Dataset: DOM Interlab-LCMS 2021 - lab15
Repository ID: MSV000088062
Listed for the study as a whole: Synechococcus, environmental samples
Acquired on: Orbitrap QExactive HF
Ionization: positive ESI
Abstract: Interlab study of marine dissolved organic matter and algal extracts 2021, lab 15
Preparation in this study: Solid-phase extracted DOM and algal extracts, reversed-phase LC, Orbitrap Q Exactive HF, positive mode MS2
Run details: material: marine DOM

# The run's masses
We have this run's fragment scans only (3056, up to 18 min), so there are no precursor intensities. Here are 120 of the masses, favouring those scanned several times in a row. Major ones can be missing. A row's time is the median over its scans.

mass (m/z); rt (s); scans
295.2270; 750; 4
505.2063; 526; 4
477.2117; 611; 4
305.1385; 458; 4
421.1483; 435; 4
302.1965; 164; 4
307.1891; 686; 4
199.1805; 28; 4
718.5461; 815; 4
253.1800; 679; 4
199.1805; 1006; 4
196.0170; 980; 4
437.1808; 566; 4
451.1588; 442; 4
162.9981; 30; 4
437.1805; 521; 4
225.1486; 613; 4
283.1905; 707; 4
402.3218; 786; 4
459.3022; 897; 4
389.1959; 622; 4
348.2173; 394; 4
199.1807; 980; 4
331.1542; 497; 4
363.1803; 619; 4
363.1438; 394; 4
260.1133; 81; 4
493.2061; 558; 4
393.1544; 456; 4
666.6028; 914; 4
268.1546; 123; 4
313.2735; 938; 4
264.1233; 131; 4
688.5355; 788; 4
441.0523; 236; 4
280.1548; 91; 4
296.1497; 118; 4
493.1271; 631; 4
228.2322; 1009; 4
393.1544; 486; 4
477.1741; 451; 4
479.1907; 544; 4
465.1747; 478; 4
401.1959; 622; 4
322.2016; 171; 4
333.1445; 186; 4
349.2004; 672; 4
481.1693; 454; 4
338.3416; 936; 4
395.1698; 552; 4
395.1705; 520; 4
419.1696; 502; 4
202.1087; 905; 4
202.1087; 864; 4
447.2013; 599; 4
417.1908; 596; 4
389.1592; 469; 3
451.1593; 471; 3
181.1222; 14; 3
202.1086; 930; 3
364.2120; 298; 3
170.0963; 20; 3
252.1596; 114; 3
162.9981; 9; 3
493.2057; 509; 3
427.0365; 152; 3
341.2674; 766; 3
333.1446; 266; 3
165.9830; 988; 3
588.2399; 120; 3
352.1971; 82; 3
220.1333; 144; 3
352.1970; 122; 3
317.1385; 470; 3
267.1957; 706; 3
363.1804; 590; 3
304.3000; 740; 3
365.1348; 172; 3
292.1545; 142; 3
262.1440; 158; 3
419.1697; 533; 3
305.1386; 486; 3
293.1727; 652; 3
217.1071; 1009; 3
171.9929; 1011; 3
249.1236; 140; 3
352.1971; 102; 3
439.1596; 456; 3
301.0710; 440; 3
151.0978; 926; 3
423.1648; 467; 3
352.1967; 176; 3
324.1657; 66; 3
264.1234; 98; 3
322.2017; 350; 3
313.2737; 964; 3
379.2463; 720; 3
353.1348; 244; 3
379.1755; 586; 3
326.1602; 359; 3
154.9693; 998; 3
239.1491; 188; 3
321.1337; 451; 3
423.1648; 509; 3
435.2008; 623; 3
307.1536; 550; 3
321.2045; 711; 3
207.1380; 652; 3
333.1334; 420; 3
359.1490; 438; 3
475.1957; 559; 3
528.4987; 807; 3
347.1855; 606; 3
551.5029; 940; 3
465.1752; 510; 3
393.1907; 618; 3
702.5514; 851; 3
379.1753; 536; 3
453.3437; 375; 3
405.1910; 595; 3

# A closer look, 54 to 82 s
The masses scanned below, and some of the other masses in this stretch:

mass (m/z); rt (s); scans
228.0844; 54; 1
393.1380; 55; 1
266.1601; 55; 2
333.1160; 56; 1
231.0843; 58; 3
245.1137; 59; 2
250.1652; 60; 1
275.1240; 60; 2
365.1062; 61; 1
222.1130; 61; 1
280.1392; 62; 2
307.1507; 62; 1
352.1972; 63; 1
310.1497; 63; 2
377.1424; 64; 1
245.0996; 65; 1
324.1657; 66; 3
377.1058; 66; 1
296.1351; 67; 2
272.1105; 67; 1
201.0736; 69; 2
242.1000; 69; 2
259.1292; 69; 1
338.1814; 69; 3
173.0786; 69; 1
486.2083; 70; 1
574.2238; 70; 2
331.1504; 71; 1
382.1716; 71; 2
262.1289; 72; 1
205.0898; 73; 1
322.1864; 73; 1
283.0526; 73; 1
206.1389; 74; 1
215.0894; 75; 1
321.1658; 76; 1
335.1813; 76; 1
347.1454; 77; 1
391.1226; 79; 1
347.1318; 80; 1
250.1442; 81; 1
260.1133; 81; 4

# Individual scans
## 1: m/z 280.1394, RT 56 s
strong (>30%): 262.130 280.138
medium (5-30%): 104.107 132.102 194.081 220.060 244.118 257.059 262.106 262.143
C11H22NO7+; most likely C11H21NO7 as [M+H]+. No structure assigned. This scan alone may not settle the call.
Assigned peaks: 104.107 C5H14NO+; 132.102 C6H14NO2+; 194.081 C10H12NO3+; 244.118 C11H18NO5+ (loss of 2 H2O); 262.130 C11H20NO6+ (loss of H2O); 280.138 C11H22NO7+ (precursor)

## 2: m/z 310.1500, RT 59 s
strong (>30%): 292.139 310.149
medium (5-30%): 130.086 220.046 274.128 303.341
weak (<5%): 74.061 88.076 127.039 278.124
Ion formula probably C12H24NO8+.
Assigned peaks: 74.061 C3H8NO+; 88.076 C4H10NO+; 127.039 C6H7O3+; 130.086 C6H12NO2+; 278.124 C11H20NO7+ (loss of CH4O); 292.139 C12H22NO7+ (loss of H2O); 310.149 C12H24NO8+ (precursor)

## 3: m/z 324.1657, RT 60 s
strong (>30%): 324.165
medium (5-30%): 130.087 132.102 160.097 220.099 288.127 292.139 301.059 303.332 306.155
The ion is C13H26NO8+. This scan alone may not settle the call.

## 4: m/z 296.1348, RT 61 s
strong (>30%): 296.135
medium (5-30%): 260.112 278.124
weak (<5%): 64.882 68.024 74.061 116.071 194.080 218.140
Neutral losses: C6H12O6 to 116.071. Low-mass fragments fit 116.071 C5H10NO2+, 74.061 C3H8NO+, 68.024 C2H2N3+.

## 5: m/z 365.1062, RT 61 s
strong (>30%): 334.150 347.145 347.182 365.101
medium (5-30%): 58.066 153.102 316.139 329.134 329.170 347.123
Low-mass fragments fit 153.102 C8H13N2O+, 58.066 C3H8N+.

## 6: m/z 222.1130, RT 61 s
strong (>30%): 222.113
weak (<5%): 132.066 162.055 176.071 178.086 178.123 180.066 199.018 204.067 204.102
C12H16NO3+; most likely C12H15NO3 as [M+H]+. No structure assigned.
Assigned peaks: 132.066 C5H10NO3+ (loss of C7H6); 162.055 C9H8NO2+ (loss of C3H8O); 176.071 C10H10NO2+ (loss of C2H6O); 178.086 C10H12NO2+ (loss of C2H4O); 178.123 C11H16NO+ (loss of CO2); 180.066 C9H10NO3+ (loss of C3H6); 204.102 C12H14NO2+ (loss of H2O); 222.113 C12H16NO3+ (precursor)

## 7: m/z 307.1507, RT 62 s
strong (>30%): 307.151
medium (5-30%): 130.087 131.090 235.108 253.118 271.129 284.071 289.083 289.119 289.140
C12H23N2O7+; most likely C12H22N2O7 as [M+H]+. No structure assigned. This scan alone may not settle the call.
Assigned peaks: 130.087 C6H12NO2+; 235.108 C12H15N2O3+; 289.140 C12H21N2O6+ (loss of H2O); 307.151 C12H23N2O7+ (precursor)

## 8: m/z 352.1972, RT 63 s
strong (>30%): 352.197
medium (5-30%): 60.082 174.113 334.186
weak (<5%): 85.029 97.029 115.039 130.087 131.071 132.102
The ion is C15H30NO8+.
Assigned peaks: 60.082 C3H10N+; 85.029 C4H5O2+; 97.029 C5H5O2+; 115.039 C5H7O3+; 130.087 C6H12NO2+; 131.071 C6H11O3+; 132.102 C6H14NO2+; 174.113 C8H16NO3+; 334.186 C15H28NO7+ (loss of H2O); 352.197 C15H30NO8+ (precursor)

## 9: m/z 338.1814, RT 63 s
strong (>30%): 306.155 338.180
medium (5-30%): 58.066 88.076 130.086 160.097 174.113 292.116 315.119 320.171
C14H28NO8+; most likely C14H27NO8 as [M+H]+. No structure assigned.
Assigned peaks: 58.066 C3H8N+; 88.076 C4H10NO+; 130.086 C6H12NO2+; 160.097 C7H14NO3+; 174.113 C8H16NO3+; 306.155 C13H24NO7+ (loss of CH4O); 320.171 C14H26NO7+ (loss of H2O); 338.180 C14H28NO8+ (precursor)

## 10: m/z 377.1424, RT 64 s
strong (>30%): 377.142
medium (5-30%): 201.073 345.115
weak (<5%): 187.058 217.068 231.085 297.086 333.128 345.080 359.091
C14H26NaO10+; most likely C14H26O10 as [M+Na]+. No structure assigned.
Assigned peaks: 187.058 C6H12NaO5+; 201.073 C7H14NaO5+; 217.068 C7H14NaO6+; 231.085 C8H16NaO6+; 345.115 C13H22NaO9+ (loss of CH4O); 377.142 C14H26NaO10+ (precursor)

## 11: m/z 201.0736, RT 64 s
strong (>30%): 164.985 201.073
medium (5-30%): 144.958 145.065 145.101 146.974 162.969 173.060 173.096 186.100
Probably not a sample metabolite as such: calcium adduct ion, CaC7H17N2S+.

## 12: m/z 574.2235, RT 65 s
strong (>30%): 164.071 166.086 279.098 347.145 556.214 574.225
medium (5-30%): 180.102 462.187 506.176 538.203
Neutral losses: H2O to 556.214, 2 H2O to 538.203.

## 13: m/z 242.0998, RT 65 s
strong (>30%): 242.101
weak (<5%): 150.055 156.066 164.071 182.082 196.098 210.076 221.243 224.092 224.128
Ion formula probably C9H17NNaO5+.
Assigned peaks: 150.055 C8H8NO2+; 156.066 C7H10NO3+; 164.071 C9H10NO2+; 182.082 C9H12NO3+; 242.101 C9H17NNaO5+ (precursor)

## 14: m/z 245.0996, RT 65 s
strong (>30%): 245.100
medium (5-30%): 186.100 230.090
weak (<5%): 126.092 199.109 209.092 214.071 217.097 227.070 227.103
Low-mass fragments fit 126.092 C7H12NO+.

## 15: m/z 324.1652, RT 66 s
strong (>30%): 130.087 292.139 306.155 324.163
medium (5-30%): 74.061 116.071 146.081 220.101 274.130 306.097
Ion formula probably C13H26NO8+.
Assigned peaks: 74.061 C3H8NO+; 116.071 C5H10NO2+; 130.087 C6H12NO2+; 146.081 C6H12NO3+; 274.130 C12H20NO6+; 292.139 C12H22NO7+ (loss of CH4O); 306.155 C13H24NO7+ (loss of H2O); 324.163 C13H26NO8+ (precursor)

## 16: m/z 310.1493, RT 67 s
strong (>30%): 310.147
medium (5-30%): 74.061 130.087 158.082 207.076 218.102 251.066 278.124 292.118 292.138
C12H24NO8+; most likely C12H23NO8 as [M+H]+. No structure assigned. This scan alone may not settle the call.
Assigned peaks: 74.061 C3H8NO+; 130.087 C6H12NO2+; 158.082 C7H12NO3+; 218.102 C9H16NO5+ (loss of C3H8O3); 278.124 C11H20NO7+ (loss of CH4O)

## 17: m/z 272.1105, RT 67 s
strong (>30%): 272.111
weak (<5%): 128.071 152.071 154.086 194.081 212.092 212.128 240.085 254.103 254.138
Neutral losses: CH4O to 240.085. Low-mass fragments fit 128.071 C6H10NO2+.

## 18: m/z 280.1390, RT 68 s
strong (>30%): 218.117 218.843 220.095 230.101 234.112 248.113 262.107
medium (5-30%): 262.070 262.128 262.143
The ion is C11H22NO7+. This scan alone may not settle the call.

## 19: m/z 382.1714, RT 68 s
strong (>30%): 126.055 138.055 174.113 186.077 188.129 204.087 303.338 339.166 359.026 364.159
C15H28NO10+; most likely C15H27NO10 as [M+H]+. No structure assigned.
Chance of each structure for C15H27NO10 [M+H]+: 0.17 COC1OC(CO)C(OC2OC(C)C(O)C(O)C2O)C(O)C1NC(C)=O; 0.15 alpha-Fucp-(1->3)-GlcpNAcOMe, COC1OC(CO)C(O)C(OC2OC(C)C(O)C(O)C2O)C1NC(C)=O; 0.10 CC(=O)NC1C(OC2C(O)CC(CO)C(O)C2O)OC(CO)C(O)C1O; 0.05 CC(=O)NC1C(OC2C(O)C(C)OC(CO)C2O)OC(CO)C(O)C1O; 0.05 CC(=O)NC1C(OC2C(C)OC(CO)C(O)C2O)OC(CO)C(O)C1O; 0.48 none of these
Assigned peaks: 126.055 C6H8NO2+; 138.055 C7H8NO2+; 174.113 C8H16NO3+; 186.077 C8H12NO4+; 188.129 C9H18NO3+; 204.087 C8H14NO5+; 339.166 C14H27O9+ (loss of HNCO)

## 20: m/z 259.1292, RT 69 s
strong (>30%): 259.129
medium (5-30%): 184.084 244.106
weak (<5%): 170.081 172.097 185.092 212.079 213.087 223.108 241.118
C11H19N2O5+; most likely C11H18N2O5 as [M+H]+. No structure assigned.
Chance of each structure for C11H18N2O5 [M+H]+: 0.29 aplysiapalythine C, CN=C1CC(O)(CO)CC(NCC(=O)O)=C1OC; 0.06 COC1=C(NC=C(O)CO)CC(O)(CO)CC1=N (in silico); 0.65 none of these
Assigned peaks: 170.081 C8H12NO3+ (loss of C3H7NO2); 172.097 C8H14NO3+ (loss of C3H5NO2); 184.084 C8H12N2O3+•; 185.092 C8H13N2O3+ (loss of C3H6O2); 212.079 C9H12N2O4+•; 213.087 C9H13N2O4+ (loss of C2H6O); 223.108 C11H15N2O3+ (loss of 2 H2O); 241.118 C11H17N2O4+ (loss of H2O); 244.106 C10H16N2O5+•; 259.129 C11H19N2O5+ (precursor)

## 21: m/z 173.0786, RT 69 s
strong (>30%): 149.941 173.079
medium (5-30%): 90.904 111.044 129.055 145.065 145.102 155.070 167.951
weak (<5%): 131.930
Ion formula probably C6H14NaO4+.

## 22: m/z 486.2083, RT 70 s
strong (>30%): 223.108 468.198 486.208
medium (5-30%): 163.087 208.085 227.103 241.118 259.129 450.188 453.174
Ion formula probably C21H32N3O10+.
Assigned peaks: 163.087 C9H11N2O+; 208.085 C10H12N2O3+•; 223.108 C11H15N2O3+; 227.103 C10H15N2O4+; 241.118 C11H17N2O4+; 259.129 C11H19N2O5+; 450.188 C21H28N3O8+ (loss of 2 H2O); 468.198 C21H30N3O9+ (loss of H2O); 486.208 C21H32N3O10+ (precursor)

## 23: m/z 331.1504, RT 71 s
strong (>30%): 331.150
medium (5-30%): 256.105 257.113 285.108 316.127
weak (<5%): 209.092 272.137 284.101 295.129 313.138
C14H23N2O7+; most likely C14H22N2O7 as [M+H]+. No structure assigned.
Assigned peaks: 209.092 C10H13N2O3+; 256.105 C11H16N2O5+•; 257.113 C11H17N2O5+ (loss of C3H6O2); 272.137 C12H20N2O5+•; 285.108 C12H17N2O6+ (loss of C2H6O); 295.129 C14H19N2O5+ (loss of 2 H2O); 316.127 C13H20N2O7+•; 331.150 C14H23N2O7+ (precursor)

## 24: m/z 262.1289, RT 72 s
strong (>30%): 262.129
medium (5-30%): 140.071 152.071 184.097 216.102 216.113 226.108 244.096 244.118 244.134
Ion formula probably C11H20NO6+.
Chance of each structure for C11H19NO6 [M+H]+: 0.40 Mycosporine serinol, COC1=C(NC(CO)CO)CC(O)(CO)CC1=O; 0.60 none of these
Assigned peaks: 140.071 C7H10NO2+; 152.071 C8H10NO2+; 184.097 C9H14NO3+ (loss of C2H6O3); 226.108 C11H16NO4+ (loss of 2 H2O); 244.096 C11H16O6+•; 244.118 C11H18NO5+ (loss of H2O); 262.129 C11H20NO6+ (precursor)

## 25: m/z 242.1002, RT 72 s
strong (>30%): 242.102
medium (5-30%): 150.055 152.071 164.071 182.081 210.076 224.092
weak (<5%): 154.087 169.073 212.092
No confident match or formula.

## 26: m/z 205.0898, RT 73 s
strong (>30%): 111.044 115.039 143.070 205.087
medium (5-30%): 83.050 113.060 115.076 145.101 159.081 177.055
Candidate ion formulas, none certain: C9H17O3S+, score 0.71. Under C9H17O3S+: fragments: 143.070 C7H11O3+, 115.076 C6H11O2+, 115.039 C5H7O3+, 113.060 C6H9O2+, 111.044 C6H7O2+, 83.050 C5H7O+.

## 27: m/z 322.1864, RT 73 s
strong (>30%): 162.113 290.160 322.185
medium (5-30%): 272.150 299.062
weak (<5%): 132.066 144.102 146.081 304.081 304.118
Low-mass fragments fit 146.081 C6H12NO3+, 132.066 C5H10NO3+.

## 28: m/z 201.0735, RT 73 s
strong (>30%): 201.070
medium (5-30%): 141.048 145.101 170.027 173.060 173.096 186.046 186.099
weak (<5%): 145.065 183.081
Unassigned.

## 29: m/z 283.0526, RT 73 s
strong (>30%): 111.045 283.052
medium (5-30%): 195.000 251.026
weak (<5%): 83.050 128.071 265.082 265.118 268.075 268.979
Candidate ion formulas, none certain: C17H12ClO2+, score 0.21.

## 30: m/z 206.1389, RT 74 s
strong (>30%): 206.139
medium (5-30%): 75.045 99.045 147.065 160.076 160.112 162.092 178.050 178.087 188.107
Ion formula probably C9H20NO4+. This spectrum alone may not be enough to confirm it.

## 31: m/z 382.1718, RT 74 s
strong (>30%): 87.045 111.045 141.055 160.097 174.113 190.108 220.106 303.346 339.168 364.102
Ion formula probably C15H28NO10+. This scan alone may not settle the call.
Chance of each structure for C15H27NO10 [M+H]+: 0.11 COC1OC(CO)C(OC2OC(C)C(O)C(O)C2O)C(O)C1NC(C)=O; 0.09 alpha-Fucp-(1->3)-GlcpNAcOMe, COC1OC(CO)C(O)C(OC2OC(C)C(O)C(O)C2O)C1NC(C)=O; 0.06 CC(=O)NC1C(OC2C(O)CC(CO)C(O)C2O)OC(CO)C(O)C1O; 0.03 CC(=O)NC1C(OC2C(O)C(C)OC(CO)C2O)OC(CO)C(O)C1O; 0.03 CC(=O)NC1C(OC2C(C)OC(CO)C(O)C2O)OC(CO)C(O)C1O; 0.68 none of these
Assigned peaks: 87.045 C4H7O2+; 111.045 C6H7O2+; 141.055 C7H9O3+; 160.097 C7H14NO3+; 174.113 C8H16NO3+; 190.108 C8H16NO4+

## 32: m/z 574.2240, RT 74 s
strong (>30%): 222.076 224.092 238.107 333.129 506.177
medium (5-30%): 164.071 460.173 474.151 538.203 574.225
Neutral losses: 2 H2O to 538.203.

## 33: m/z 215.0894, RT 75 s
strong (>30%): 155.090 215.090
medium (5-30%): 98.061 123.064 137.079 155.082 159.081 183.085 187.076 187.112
Low-mass fragments fit 155.082 C7H11N2O2+, 98.061 C5H8NO+.

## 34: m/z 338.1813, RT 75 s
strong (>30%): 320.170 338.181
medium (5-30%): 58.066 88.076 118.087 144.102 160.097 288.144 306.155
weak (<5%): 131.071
C14H28NO8+; most likely C14H27NO8 as [M+H]+. No structure assigned.
Assigned peaks: 58.066 C3H8N+; 88.076 C4H10NO+; 118.087 C5H12NO2+; 131.071 C6H11O3+; 144.102 C7H14NO2+; 160.097 C7H14NO3+; 288.144 C13H22NO6+; 306.155 C13H24NO7+ (loss of CH4O); 320.170 C14H26NO7+ (loss of H2O); 338.181 C14H28NO8+ (precursor)

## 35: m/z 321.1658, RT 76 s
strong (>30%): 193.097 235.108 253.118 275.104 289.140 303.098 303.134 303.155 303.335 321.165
The ion is C13H25N2O7+. This scan alone may not settle the call.

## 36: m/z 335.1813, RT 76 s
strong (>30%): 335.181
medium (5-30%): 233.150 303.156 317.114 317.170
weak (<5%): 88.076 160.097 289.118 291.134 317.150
Ion formula probably C14H27N2O7+.
Assigned peaks: 88.076 C4H10NO+; 160.097 C7H14NO3+; 233.150 C10H21N2O4+; 303.156 C13H23N2O6+ (loss of CH4O); 335.181 C14H27N2O7+ (precursor)

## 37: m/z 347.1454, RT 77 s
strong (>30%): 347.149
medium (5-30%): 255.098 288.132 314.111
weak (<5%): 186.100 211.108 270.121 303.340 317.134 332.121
Candidate ion formulas, none certain: C14H23N2O8+, score 0.74. Top candidate: [M+H]+ of C14H22N2O8. Under C14H23N2O8+: fragment formulas: 317.134 C13H21N2O7+, 255.098 C11H15N2O5+, 211.108 C10H15N2O3+.

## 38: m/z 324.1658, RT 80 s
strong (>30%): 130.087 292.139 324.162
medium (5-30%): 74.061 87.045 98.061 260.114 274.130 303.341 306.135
Ion formula probably C13H26NO8+. This scan alone may not settle the call.
Assigned peaks: 74.061 C3H8NO+; 87.045 C4H7O2+; 98.061 C5H8NO+; 130.087 C6H12NO2+; 260.114 C11H18NO6+; 274.130 C12H20NO6+; 292.139 C12H22NO7+ (loss of CH4O)

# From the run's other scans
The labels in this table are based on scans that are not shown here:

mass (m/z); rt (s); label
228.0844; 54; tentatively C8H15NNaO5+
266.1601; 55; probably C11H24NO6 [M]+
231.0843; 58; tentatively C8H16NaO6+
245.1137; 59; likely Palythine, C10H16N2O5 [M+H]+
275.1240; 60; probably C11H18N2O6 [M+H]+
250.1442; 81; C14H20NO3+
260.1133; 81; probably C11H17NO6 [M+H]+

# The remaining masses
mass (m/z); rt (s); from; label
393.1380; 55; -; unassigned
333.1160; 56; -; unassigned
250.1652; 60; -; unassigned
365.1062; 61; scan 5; unassigned
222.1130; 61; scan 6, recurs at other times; probably C12H15NO3 [M+H]+ (perhaps background, or a peak's tail)
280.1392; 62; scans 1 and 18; probably C11H21NO7 [M+H]+
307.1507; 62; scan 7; probably C12H22N2O7 [M+H]+
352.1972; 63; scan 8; C15H30NO8+
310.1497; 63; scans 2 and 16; probably C12H23NO8 [M+H]+
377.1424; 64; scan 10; probably C14H26O10 [M+Na]+
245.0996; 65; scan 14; unassigned
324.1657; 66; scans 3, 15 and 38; probably C13H26NO8+
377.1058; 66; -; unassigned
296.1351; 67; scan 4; unassigned
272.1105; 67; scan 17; unassigned
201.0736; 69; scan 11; probably a calcium adduct ion
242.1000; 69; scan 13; tentatively C9H17NNaO5+
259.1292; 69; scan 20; probably C11H18N2O5 [M+H]+
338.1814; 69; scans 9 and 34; probably C14H27NO8 [M+H]+
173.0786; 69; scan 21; tentatively C6H14NaO4+
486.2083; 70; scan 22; tentatively C21H32N3O10+
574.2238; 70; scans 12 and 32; unassigned
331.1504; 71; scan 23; probably C14H22N2O7 [M+H]+
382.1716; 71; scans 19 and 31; probably C15H27NO10 [M+H]+
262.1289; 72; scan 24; tentatively C11H20NO6+
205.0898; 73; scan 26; unassigned
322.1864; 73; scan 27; unassigned
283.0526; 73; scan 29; unassigned
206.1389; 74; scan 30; tentatively C9H20NO4+
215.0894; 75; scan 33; unassigned
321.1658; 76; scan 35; probably C13H25N2O7+
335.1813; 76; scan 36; tentatively C14H27N2O7+
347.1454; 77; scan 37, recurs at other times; unassigned (perhaps background, or a peak's tail)
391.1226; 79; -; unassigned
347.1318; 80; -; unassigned